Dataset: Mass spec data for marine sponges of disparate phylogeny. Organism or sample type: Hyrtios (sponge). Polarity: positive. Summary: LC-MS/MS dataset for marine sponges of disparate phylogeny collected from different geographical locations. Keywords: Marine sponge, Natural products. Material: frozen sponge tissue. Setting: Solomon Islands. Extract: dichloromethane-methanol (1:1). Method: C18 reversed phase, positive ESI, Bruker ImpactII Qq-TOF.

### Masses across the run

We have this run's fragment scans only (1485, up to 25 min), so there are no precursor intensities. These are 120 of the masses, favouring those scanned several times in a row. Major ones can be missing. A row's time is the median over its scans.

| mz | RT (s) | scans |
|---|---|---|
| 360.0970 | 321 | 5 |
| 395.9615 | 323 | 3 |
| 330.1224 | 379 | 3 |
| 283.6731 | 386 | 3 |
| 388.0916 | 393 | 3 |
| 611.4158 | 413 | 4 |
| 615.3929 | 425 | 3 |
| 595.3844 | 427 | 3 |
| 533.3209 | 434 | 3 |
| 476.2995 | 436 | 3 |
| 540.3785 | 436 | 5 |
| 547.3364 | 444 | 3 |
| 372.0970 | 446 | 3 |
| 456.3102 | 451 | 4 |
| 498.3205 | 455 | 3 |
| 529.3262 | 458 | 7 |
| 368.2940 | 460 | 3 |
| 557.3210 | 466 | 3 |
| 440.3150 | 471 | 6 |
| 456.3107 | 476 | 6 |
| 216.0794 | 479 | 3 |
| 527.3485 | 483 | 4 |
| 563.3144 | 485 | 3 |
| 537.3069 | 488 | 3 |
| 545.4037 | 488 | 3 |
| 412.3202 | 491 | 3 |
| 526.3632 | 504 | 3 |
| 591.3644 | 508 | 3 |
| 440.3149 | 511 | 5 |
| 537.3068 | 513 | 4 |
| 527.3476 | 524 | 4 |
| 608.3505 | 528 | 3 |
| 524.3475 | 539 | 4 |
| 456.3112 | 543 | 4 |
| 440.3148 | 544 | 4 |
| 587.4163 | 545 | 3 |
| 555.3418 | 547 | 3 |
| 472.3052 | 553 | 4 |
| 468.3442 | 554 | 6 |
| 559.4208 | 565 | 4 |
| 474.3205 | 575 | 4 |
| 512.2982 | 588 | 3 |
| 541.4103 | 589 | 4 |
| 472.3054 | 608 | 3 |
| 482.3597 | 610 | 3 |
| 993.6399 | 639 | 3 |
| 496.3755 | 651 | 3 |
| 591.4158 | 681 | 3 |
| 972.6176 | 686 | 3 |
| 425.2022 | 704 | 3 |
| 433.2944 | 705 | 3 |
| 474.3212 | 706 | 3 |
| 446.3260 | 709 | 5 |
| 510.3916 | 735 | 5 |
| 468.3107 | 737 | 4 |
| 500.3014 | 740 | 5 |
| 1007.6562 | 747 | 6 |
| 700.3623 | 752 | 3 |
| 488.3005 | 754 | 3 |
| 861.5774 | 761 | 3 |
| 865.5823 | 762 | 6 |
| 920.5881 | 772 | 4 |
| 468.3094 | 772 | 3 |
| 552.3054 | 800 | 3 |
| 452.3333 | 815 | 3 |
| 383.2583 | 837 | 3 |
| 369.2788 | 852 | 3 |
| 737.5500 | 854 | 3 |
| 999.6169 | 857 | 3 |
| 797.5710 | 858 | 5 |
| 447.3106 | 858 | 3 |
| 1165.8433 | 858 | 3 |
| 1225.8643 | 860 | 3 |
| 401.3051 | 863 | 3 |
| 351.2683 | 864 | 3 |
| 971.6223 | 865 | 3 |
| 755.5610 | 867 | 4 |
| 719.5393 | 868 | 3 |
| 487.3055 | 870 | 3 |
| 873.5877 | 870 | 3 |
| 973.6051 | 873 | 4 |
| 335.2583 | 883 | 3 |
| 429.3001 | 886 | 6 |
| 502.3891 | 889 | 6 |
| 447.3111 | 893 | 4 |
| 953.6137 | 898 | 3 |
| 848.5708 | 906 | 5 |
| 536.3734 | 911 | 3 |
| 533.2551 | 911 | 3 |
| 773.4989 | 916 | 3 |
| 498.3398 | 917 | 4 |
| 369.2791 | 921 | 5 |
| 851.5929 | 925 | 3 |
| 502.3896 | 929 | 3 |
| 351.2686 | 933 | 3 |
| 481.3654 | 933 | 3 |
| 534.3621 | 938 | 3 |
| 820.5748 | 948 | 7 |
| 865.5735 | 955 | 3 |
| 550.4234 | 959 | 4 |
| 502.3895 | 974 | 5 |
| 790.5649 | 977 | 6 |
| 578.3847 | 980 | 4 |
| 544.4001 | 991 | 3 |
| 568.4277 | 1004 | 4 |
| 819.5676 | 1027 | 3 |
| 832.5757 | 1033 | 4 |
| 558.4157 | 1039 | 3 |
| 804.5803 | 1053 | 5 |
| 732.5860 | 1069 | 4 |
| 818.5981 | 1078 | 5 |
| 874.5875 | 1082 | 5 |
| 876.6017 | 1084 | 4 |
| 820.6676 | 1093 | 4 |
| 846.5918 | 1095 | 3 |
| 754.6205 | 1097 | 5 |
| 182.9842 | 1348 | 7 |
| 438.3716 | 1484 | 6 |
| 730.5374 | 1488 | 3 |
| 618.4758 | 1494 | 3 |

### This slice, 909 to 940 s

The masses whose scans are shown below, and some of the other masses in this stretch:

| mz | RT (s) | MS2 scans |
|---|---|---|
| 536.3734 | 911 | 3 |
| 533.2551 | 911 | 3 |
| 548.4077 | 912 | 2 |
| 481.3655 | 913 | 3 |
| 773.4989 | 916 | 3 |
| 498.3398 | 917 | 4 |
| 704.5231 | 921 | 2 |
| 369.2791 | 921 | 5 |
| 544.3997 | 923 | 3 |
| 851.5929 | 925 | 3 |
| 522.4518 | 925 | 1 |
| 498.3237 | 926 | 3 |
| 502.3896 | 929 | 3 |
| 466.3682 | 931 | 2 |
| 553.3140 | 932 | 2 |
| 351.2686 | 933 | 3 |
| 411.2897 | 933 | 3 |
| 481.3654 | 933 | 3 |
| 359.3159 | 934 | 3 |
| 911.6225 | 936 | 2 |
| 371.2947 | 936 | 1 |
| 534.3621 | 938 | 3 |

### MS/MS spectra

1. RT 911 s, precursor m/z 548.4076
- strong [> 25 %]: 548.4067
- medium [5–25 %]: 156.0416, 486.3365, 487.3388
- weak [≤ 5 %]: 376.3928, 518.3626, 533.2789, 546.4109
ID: Likely the lipid LPE O-24:2 (C29H58NO6P, [M+H]+). A better scan would help confirm this. (p = 0.70).
Peaks:
  548.4067 C29H59NO6P+ precursor
  518.3626 C27H53NO6P+ (C2H6 lost)
  486.3365 C26H49NO5P+
  376.3928 C26H50N+
  156.0416 C3H11NO4P+

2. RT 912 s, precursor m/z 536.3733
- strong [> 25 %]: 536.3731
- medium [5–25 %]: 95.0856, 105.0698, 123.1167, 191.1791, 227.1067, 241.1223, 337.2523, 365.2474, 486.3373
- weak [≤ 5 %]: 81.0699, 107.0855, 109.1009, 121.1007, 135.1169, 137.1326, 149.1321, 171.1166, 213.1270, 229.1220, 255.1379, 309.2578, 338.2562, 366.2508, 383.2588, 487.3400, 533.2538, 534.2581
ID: Fragments with one fitting formula: 171.1166 C13H15+, 149.1321 C11H17+, 137.1326 C10H17+, 135.1169 C10H15+, 123.1167 C9H15+, 121.1007 C9H13+, 109.1009 C8H13+, 107.0855 C8H11+, 105.0698 C8H9+, 95.0856 C7H11+, 81.0699 C6H9+. Candidate ion formulas, none certain: C34H50NO4+ 0.34; C27H55NO7P+ 0.15.

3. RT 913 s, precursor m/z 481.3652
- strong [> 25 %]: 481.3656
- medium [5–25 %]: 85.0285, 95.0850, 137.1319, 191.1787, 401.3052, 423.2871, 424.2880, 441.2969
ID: Fragments with one fitting formula: 137.1319 C10H17+, 95.0850 C7H11+, 85.0285 C4H5O2+. Candidate ion formulas, none certain: C32H49O3+ 0.39; C30H50NaO3+ 0.19; C27H49N2O5+ 0.13.

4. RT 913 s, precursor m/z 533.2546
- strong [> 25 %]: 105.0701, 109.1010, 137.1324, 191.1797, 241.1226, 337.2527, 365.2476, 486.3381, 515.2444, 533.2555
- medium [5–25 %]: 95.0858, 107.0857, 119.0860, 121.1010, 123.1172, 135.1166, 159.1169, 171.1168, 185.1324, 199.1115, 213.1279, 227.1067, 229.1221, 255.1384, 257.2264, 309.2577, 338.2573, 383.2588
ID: Best ion formula, uncertain: C33H33N4O3+. A better scan would help confirm this. (p = 0.68).
Peaks:
  533.2555 C33H33N4O3+ precursor
  515.2444 C33H31N4O2+ (H2O lost)
  255.1384 C17H19O2+
  241.1226 C16H17O2+
  229.1221 C15H17O2+
  227.1067 C15H15O2+
  213.1279 C15H17O+
  199.1115 C14H15O+
  185.1324 C14H17+
  171.1168 C13H15+
  159.1169 C12H15+
  137.1324 C10H17+
  135.1166 C10H15+
  123.1172 C9H15+
  121.1010 C9H13+
  119.0860 C9H11+
  109.1010 C8H13+
  107.0857 C8H11+
  105.0701 C8H9+
  95.0858 C7H11+

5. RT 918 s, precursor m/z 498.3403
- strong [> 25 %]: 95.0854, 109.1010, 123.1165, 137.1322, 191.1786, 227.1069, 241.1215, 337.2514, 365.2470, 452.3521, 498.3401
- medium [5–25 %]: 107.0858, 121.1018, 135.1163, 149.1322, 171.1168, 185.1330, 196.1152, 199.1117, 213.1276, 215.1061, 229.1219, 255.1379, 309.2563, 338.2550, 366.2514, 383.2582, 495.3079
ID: Fragments with one fitting formula: 171.1168 C13H15+, 149.1322 C11H17+, 137.1322 C10H17+, 135.1163 C10H15+, 123.1165 C9H15+, 121.1018 C9H13+, 109.1010 C8H13+, 107.0858 C8H11+, 95.0854 C7H11+. Candidate ion formulas, none certain: C27H48NO7+ 0.45.

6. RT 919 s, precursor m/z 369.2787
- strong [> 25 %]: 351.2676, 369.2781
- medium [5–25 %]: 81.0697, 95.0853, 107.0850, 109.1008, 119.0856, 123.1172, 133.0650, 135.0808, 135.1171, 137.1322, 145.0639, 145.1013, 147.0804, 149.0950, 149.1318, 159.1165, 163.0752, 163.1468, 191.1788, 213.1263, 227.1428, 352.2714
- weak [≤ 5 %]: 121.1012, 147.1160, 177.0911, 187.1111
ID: Ion formula C25H37O2+; adduct and structure open. (p = 1.00).
Peaks:
  369.2781 C25H37O2+ precursor
  351.2676 C25H35O+ (H2O lost)
  227.1428 C16H19O+
  213.1263 C15H17O+
  187.1111 C13H15O+
  177.0911 C11H13O2+
  163.1468 C12H19+
  163.0752 C10H11O2+
  159.1165 C12H15+
  149.1318 C11H17+
  149.0950 C10H13O+
  147.1160 C11H15+
  147.0804 C10H11O+
  145.1013 C11H13+
  145.0639 C10H9O+
  137.1322 C10H17+
  135.1171 C10H15+
  135.0808 C9H11O+
  133.0650 C9H9O+
  123.1172 C9H15+
  121.1012 C9H13+
  119.0856 C9H11+
  109.1008 C8H13+
  107.0850 C8H11+
  95.0853 C7H11+
  81.0697 C6H9+

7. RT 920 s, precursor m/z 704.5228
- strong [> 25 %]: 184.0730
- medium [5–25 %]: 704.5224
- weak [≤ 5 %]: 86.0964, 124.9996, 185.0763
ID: Lipid: PC 30:1 (C38H74NO8P, [M+H]+).
Peaks:
  704.5224 C38H75NO8P+ precursor
  184.0730 C5H15NO4P+

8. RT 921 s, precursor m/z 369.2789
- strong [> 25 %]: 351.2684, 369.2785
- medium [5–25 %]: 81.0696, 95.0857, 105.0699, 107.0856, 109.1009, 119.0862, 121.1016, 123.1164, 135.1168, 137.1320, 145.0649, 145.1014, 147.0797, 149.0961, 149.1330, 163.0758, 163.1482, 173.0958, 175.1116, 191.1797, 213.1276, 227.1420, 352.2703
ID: Ion formula C25H37O2+; adduct and structure open. (p = 1.00).
Peaks:
  369.2785 C25H37O2+ precursor
  351.2684 C25H35O+ (H2O lost)
  227.1420 C16H19O+
  213.1276 C15H17O+
  175.1116 C12H15O+
  173.0958 C12H13O+
  163.1482 C12H19+
  163.0758 C10H11O2+
  149.1330 C11H17+
  149.0961 C10H13O+
  147.0797 C10H11O+
  145.1014 C11H13+
  145.0649 C10H9O+
  137.1320 C10H17+
  135.1168 C10H15+
  123.1164 C9H15+
  121.1016 C9H13+
  119.0862 C9H11+
  109.1009 C8H13+
  107.0856 C8H11+
  105.0699 C8H9+
  95.0857 C7H11+
  81.0696 C6H9+

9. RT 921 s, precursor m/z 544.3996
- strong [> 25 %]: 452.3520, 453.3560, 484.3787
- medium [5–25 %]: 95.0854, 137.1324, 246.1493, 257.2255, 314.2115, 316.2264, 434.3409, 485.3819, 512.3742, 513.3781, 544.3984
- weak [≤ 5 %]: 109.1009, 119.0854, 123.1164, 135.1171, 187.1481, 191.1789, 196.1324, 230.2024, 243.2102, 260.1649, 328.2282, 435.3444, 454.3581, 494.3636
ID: Likely formula C33H53NO5 ([M+H]+, ion C33H54NO5+). (p = 0.99).
Peaks:
  544.3984 C33H54NO5+ precursor
  512.3742 C32H50NO4+ (CH4O lost)
  484.3787 C31H50NO3+ (C2H4O2 lost)
  452.3520 C30H46NO2+ (C3H8O3 lost)
  434.3409 C30H44NO+
  328.2282 C21H30NO2+
  316.2264 C20H30NO2+
  314.2115 C20H28NO2+
  257.2255 C19H29+
  246.1493 C15H20NO2+
  243.2102 C18H27+
  196.1324 C11H18NO2+
  137.1324 C10H17+
  119.0854 C9H11+
  95.0854 C7H11+

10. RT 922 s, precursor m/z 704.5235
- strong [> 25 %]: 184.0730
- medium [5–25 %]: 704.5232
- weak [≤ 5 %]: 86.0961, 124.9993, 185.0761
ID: Likely formula C38H74NO8P ([M+H]+, ion C38H75NO8P+). (p = 1.00). Likely class: Glycerophospholipids.
Peaks:
  704.5232 C38H75NO8P+ precursor
  184.0730 C5H15NO4P+
  124.9993 C2H6O4P+

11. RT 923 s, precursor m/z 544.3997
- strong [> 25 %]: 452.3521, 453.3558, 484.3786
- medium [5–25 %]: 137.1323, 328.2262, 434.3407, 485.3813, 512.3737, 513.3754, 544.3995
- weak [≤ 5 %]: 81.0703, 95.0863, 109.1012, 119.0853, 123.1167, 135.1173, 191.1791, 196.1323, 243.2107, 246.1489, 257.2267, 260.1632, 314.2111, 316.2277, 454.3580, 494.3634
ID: Likely formula C33H53NO5 ([M+H]+, ion C33H54NO5+). (p = 0.99).
Peaks:
  544.3995 C33H54NO5+ precursor
  512.3737 C32H50NO4+ (CH4O lost)
  494.3634 C32H48NO3+
  484.3786 C31H50NO3+ (C2H4O2 lost)
  452.3521 C30H46NO2+ (C3H8O3 lost)
  434.3407 C30H44NO+
  328.2262 C21H30NO2+
  314.2111 C20H28NO2+
  257.2267 C19H29+
  246.1489 C15H20NO2+
  196.1323 C11H18NO2+
  137.1323 C10H17+
  119.0853 C9H11+

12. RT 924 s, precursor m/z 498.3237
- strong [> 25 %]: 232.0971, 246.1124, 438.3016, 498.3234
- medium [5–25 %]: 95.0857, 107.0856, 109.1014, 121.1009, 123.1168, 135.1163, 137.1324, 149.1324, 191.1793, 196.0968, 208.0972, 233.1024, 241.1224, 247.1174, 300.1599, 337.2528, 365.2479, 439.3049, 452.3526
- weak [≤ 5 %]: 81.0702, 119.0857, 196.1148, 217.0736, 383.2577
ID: Mass differences fit C2H4O2 to 438.3016. Candidate ion formulas, none certain: C27H48NO5S+ 0.73; C30H44NO5+ 0.13. Top candidate: [M+H]+ of C27H47NO5S. Under C27H48NO5S+: assigned ions: 438.3016 C25H44NO3S+, 300.1599 C15H26NO3S+, 246.1124 C14H16NO3+, 241.1224 C16H17O2+, 232.0971 C13H14NO3+, 208.0972 C11H14NO3+, 196.1148 C11H18NS+, 196.0968 C10H14NO3+, 149.1324 C11H17+, 137.1324 C10H17+, 135.1163 C10H15+, 123.1168 C9H15+, 121.1009 C9H13+, 119.0857 C9H11+, 109.1014 C8H13+, 107.0856 C8H11+, 95.0857 C7H11+, 81.0702 C6H9+.

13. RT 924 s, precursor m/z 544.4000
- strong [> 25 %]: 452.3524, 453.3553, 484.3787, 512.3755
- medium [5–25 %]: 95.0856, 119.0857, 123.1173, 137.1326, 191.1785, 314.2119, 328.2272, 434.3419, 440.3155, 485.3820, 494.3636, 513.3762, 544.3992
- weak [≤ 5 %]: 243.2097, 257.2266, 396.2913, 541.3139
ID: Likely formula C33H53NO5 ([M+H]+, ion C33H54NO5+). (p = 0.99).
Peaks:
  544.3992 C33H54NO5+ precursor
  512.3755 C32H50NO4+ (CH4O lost)
  494.3636 C32H48NO3+
  484.3787 C31H50NO3+ (C2H4O2 lost)
  452.3524 C30H46NO2+ (C3H8O3 lost)
  440.3155 C28H42NO3+
  434.3419 C30H44NO+
  396.2913 C26H38NO2+
  328.2272 C21H30NO2+
  314.2119 C20H28NO2+
  257.2266 C19H29+
  243.2097 C18H27+
  137.1326 C10H17+
  123.1173 C9H15+
  119.0857 C9H11+
  95.0856 C7H11+

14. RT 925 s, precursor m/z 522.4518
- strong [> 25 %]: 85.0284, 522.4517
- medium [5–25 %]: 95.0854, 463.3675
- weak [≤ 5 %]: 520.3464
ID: Best ion formula, uncertain: C32H60NO4+. (p = 0.83).
Peaks:
  522.4517 C32H60NO4+ precursor
  95.0854 C7H11+
  85.0284 C4H5O2+

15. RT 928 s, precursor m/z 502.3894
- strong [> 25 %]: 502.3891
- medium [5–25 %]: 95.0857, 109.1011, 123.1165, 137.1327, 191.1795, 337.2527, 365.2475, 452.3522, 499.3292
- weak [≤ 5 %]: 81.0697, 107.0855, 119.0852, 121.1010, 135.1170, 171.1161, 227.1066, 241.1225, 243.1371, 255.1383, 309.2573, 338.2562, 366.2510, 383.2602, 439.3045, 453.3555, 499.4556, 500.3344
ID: Best ion formula, uncertain: C31H52NO4+. A better scan would help confirm this. (p = 0.70).
Peaks:
  502.3891 C31H52NO4+ precursor
  452.3522 C30H46NO2+
  309.2573 C23H33+
  255.1383 C17H19O2+
  243.1371 C16H19O2+
  241.1225 C16H17O2+
  227.1066 C15H15O2+
  171.1161 C13H15+
  137.1327 C10H17+
  135.1170 C10H15+
  123.1165 C9H15+
  121.1010 C9H13+
  119.0852 C9H11+
  109.1011 C8H13+
  107.0855 C8H11+
  95.0857 C7H11+
  81.0697 C6H9+

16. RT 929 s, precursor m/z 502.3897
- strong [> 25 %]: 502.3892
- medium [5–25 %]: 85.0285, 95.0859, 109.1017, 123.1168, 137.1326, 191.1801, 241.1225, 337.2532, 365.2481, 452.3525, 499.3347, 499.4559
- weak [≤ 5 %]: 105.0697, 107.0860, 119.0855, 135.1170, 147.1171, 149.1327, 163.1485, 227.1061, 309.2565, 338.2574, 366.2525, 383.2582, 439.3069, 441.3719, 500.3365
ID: Best ion formula, uncertain: C31H52NO4+. This ion alone may not settle the call. (p = 0.63).
Peaks:
  502.3892 C31H52NO4+ precursor
  452.3525 C30H46NO2+
  441.3719 C30H49O2+ (CH3NO2 lost)
  309.2565 C23H33+
  241.1225 C16H17O2+
  227.1061 C15H15O2+
  163.1485 C12H19+
  149.1327 C11H17+
  147.1171 C11H15+
  137.1326 C10H17+
  135.1170 C10H15+
  123.1168 C9H15+
  119.0855 C9H11+
  109.1017 C8H13+
  107.0860 C8H11+
  105.0697 C8H9+
  95.0859 C7H11+
  85.0285 C4H5O2+

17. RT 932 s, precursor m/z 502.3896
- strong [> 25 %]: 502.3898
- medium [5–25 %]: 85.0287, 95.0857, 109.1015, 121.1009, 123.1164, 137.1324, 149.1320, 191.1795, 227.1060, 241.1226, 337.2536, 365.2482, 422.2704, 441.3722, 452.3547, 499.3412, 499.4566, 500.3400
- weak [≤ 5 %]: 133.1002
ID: Fragments with one fitting formula: 149.1320 C11H17+, 137.1324 C10H17+, 123.1164 C9H15+, 121.1009 C9H13+, 109.1015 C8H13+, 95.0857 C7H11+, 85.0287 C4H5O2+.

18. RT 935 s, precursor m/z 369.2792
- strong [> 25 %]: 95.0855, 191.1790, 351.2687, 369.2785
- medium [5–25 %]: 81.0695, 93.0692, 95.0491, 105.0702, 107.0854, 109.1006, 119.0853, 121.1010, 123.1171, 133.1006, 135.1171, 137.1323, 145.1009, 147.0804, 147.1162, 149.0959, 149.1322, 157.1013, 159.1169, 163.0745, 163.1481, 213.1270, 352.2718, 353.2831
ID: Ion formula C25H37O2+; adduct and structure open. (p = 1.00).
Peaks:
  369.2785 C25H37O2+ precursor
  351.2687 C25H35O+ (H2O lost)
  213.1270 C15H17O+
  163.1481 C12H19+
  163.0745 C10H11O2+
  159.1169 C12H15+
  157.1013 C12H13+
  149.1322 C11H17+
  149.0959 C10H13O+
  147.1162 C11H15+
  147.0804 C10H11O+
  145.1009 C11H13+
  137.1323 C10H17+
  135.1171 C10H15+
  133.1006 C10H13+
  123.1171 C9H15+
  121.1010 C9H13+
  119.0853 C9H11+
  109.1006 C8H13+
  107.0854 C8H11+
  105.0702 C8H9+
  95.0855 C7H11+
  95.0491 C6H7O+
  93.0692 C7H9+
  81.0695 C6H9+

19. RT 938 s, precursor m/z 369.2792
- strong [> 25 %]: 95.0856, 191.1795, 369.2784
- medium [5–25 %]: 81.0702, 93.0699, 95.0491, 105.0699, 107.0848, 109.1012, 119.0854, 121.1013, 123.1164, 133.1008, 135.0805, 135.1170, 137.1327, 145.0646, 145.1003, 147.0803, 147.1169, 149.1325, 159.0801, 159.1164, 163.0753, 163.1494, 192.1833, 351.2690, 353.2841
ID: Ion formula C25H37O2+; adduct and structure open. (p = 1.00).
Peaks:
  369.2784 C25H37O2+ precursor
  351.2690 C25H35O+ (H2O lost)
  163.0753 C10H11O2+
  159.1164 C12H15+
  159.0801 C11H11O+
  149.1325 C11H17+
  147.1169 C11H15+
  147.0803 C10H11O+
  145.1003 C11H13+
  145.0646 C10H9O+
  137.1327 C10H17+
  135.1170 C10H15+
  135.0805 C9H11O+
  133.1008 C10H13+
  123.1164 C9H15+
  121.1013 C9H13+
  119.0854 C9H11+
  109.1012 C8H13+
  107.0848 C8H11+
  105.0699 C8H9+
  95.0856 C7H11+
  95.0491 C6H7O+
  93.0699 C7H9+
  81.0702 C6H9+

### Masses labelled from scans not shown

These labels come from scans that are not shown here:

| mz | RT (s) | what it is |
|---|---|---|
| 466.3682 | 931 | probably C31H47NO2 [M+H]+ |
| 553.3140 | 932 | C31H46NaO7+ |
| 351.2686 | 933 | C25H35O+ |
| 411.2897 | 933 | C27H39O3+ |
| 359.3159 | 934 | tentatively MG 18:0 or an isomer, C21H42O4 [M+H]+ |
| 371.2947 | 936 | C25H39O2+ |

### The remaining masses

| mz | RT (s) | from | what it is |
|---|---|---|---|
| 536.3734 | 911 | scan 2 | not assigned |
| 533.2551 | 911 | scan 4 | tentatively C33H33N4O3+ |
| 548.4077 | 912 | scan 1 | likely LPE O-24:2, C29H58NO6P [M+H]+ |
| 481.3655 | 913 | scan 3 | not assigned |
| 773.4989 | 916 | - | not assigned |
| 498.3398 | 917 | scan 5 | not assigned |
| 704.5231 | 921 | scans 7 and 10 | PC 30:1, C38H74NO8P [M+H]+ |
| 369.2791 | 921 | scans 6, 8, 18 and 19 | C25H37O2+ |
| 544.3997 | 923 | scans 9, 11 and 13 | probably C33H53NO5 [M+H]+ |
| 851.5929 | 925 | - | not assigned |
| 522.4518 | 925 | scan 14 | tentatively C32H60NO4+ |
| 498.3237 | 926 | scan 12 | not assigned |
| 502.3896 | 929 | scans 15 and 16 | tentatively C31H52NO4+ |
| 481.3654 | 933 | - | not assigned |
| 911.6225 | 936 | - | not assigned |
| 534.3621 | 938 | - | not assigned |